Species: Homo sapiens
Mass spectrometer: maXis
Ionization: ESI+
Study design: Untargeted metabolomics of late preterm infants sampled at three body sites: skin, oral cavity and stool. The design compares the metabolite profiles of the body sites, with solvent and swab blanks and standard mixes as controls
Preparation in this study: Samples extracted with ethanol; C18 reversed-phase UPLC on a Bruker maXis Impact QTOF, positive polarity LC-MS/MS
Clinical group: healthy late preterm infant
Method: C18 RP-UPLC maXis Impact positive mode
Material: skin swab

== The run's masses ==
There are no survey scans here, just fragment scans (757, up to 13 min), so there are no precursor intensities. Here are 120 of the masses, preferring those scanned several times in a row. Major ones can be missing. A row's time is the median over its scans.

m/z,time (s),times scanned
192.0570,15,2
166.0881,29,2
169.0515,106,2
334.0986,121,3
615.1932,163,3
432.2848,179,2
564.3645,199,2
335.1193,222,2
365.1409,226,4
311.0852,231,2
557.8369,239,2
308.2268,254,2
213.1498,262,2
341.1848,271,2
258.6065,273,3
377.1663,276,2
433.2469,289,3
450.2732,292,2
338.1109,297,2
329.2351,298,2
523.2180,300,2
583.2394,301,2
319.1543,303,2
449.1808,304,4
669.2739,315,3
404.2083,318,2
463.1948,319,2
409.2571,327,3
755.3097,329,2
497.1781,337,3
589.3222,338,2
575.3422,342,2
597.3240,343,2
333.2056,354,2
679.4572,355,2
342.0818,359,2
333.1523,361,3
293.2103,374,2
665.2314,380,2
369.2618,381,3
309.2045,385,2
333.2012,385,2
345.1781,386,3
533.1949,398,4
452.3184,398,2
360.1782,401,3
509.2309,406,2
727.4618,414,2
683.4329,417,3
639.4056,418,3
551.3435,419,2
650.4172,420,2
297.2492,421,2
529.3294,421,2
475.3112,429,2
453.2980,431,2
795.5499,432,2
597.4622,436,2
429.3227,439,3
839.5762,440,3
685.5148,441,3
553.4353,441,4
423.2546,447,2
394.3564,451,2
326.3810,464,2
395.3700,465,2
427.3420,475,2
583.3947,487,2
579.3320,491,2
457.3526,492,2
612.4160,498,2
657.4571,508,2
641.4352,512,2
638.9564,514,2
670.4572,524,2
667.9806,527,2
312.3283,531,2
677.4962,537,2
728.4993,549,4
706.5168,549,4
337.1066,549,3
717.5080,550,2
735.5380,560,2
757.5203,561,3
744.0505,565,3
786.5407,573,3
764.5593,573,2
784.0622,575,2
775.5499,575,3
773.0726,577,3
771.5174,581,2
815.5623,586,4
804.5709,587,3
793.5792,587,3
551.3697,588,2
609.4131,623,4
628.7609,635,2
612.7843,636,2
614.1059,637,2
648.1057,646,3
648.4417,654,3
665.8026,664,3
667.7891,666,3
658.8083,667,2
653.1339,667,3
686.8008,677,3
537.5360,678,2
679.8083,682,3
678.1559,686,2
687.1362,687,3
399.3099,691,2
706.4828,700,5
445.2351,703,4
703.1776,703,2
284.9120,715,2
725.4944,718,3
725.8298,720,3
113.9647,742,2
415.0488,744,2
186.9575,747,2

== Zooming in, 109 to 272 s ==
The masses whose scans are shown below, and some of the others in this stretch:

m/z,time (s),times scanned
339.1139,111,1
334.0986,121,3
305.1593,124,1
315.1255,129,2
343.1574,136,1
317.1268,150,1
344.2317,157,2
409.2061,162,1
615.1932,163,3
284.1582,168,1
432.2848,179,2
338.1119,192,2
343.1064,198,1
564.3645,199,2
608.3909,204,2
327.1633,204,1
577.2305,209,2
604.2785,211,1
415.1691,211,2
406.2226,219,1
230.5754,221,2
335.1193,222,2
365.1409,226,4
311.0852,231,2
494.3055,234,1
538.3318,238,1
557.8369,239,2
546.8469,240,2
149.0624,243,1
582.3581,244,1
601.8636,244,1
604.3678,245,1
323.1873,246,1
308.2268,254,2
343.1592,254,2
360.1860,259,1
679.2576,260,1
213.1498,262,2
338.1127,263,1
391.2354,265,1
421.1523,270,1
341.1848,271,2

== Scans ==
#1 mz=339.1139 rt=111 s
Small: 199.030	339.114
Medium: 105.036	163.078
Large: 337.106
[M+Na]+ of C18H18O5; best candidate, uncertain: Diethylene glycol dibenzoate, O=C(OCCOCCOC(=O)c1ccccc1)c1ccccc1. The selected precursor is its M+2 isotope peak. (p = 0.65)

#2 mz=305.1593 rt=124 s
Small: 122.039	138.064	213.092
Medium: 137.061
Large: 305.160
[M+Na]+ of C12H26O7, probably Hexaethylene glycol, OCCOCCOCCOCCOCCOCCO. Another ion of the same compound would help confirm this. (p = 0.78).
Fragment ions: 137.061 = C8H9O2+; 305.160 = C12H26NaO7+ (precursor)

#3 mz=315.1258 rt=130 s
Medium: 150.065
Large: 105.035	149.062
Tentative composition C18H19O5+. Much of the strong signal is not assigned to this ion.

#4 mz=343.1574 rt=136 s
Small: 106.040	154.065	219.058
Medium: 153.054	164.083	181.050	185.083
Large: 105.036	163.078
The ion is C20H23O5+. Much of the strong signal is not assigned to this ion.

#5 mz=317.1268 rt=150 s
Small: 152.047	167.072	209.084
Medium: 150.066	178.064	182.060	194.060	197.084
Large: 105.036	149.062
[M+H]+ of C18H18O5, probably Diethylene glycol dibenzoate, O=C(OCCOCCOC(=O)c1ccccc1)c1ccccc1. The selected precursor is its M+2 isotope peak. (p = 0.77)

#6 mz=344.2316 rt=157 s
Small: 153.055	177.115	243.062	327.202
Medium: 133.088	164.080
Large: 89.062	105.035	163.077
Tentative composition C14H34NO8+. (p = 0.69).
Fragment ions: 89.062 = C4H9O2+; 105.035 = C7H5O+; 153.055 = C8H9O3+; 163.077 = C10H11O2+; 327.202 = C14H31O8+ (loss of NH3)

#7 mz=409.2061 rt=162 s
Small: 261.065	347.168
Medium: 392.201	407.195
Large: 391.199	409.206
Mass differences fit H2O to 391.199. Candidate ion formulas, none certain: C18H33O10+, score 0.84. If right, neutral C18H32O10, [M+H]+. Assuming C18H33O10+: assigned product ions: 391.199 C18H31O9+, 347.168 C16H27O8+. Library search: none.

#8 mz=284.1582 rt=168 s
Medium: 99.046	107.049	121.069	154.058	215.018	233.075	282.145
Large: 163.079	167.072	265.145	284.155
Tentative composition C15H23O5+. The selected precursor is its M+1 isotope peak. (p = 0.52)

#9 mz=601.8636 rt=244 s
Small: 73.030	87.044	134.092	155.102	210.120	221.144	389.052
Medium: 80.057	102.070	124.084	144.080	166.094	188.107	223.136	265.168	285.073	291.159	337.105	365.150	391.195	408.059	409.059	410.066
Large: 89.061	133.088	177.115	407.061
By mass alone: 89.061 C4H9O2+, 87.044 C4H7O2+. Commonly read as 89.061 (polyethylene glycol unit), though other structures fit. No formula scored well. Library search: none.

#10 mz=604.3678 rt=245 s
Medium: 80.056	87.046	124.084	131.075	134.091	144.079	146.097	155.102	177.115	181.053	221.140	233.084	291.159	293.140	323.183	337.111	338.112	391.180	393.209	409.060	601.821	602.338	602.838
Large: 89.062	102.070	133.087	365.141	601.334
By mass alone: 89.062 C4H9O2+, 87.046 C4H7O2+. Commonly read as 89.062 (polyethylene glycol unit), though other structures fit. No formula scored well. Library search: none.

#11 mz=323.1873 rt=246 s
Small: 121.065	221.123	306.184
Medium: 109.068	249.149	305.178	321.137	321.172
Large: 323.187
The ion is C16H28NaO5+. This scan alone may not settle the call.

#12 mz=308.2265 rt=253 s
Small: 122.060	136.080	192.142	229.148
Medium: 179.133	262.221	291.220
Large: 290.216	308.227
Mass differences fit H2O to 290.216, CH2O2 to 262.221. Candidate ion formulas, none certain: C15H34NO3S+, score 0.12. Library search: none.

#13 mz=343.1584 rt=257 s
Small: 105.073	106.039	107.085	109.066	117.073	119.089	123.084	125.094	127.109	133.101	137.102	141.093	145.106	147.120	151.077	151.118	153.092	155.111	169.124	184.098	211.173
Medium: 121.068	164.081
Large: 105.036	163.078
The ion is C20H23O5+. This scan alone may not settle the call. Much of the strong signal is not assigned to this ion.

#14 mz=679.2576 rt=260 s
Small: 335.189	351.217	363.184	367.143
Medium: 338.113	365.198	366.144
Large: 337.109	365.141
Candidate ion formulas, none certain: C33H43O15+, score 0.37; C31H44NaO15+, score 0.10. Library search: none.

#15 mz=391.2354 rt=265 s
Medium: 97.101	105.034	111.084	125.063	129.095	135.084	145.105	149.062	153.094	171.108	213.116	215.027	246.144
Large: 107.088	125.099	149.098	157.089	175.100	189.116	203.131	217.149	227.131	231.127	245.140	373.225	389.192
Tentative composition C19H35O8+. This scan alone may not settle the call. Much of the strong signal is not assigned to this ion.

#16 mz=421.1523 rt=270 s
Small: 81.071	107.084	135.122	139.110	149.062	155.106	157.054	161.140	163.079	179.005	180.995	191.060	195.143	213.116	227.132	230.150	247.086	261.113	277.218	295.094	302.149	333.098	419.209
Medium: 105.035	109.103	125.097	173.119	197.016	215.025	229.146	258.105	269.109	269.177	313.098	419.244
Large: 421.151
Tentative composition C19H26NaO9+. This scan alone may not settle the call.

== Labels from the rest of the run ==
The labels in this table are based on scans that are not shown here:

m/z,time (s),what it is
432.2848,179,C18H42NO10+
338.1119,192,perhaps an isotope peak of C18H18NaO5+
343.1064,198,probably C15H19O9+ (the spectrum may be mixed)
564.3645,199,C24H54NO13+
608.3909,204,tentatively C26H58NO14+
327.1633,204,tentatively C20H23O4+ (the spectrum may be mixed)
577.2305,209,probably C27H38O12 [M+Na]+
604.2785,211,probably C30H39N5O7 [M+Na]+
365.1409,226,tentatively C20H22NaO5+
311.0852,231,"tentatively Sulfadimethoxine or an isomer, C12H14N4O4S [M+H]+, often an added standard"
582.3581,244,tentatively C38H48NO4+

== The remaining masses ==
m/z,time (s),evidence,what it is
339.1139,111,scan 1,perhaps an isotope peak of C18H18NaO5+
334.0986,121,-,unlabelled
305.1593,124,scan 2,"likely Hexaethylene glycol, C12H26O7 [M+Na]+, usually a lab contaminant"
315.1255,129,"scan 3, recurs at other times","tentatively C18H19O5+ (the spectrum may be mixed) (perhaps background, or a peak's tail)"
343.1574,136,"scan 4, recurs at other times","probably C20H23O5+ (the spectrum may be mixed) (perhaps background, or a peak's tail)"
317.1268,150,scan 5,perhaps an isotope peak of C18H19O5+
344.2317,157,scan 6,tentatively C14H34NO8+
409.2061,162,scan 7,unlabelled
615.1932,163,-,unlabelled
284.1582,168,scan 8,perhaps an isotope peak of C15H23O5+
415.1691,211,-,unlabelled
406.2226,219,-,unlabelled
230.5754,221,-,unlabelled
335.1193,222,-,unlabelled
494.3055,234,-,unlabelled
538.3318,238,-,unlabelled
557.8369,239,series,"likely an ethoxylated polymer, in a series with steps of C2H4O"
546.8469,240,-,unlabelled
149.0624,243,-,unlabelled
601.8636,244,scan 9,unlabelled
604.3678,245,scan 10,unlabelled
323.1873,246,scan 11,probably C16H28NaO5+
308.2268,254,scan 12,unlabelled
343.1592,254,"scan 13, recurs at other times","probably C20H23O5+ (the spectrum may be mixed) (perhaps background, or a peak's tail)"
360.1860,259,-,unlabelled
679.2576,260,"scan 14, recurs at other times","unlabelled (perhaps background, or a peak's tail)"
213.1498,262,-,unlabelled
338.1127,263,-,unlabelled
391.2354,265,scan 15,tentatively C19H35O8+ (the spectrum may be mixed)
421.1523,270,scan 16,tentatively C19H26NaO9+
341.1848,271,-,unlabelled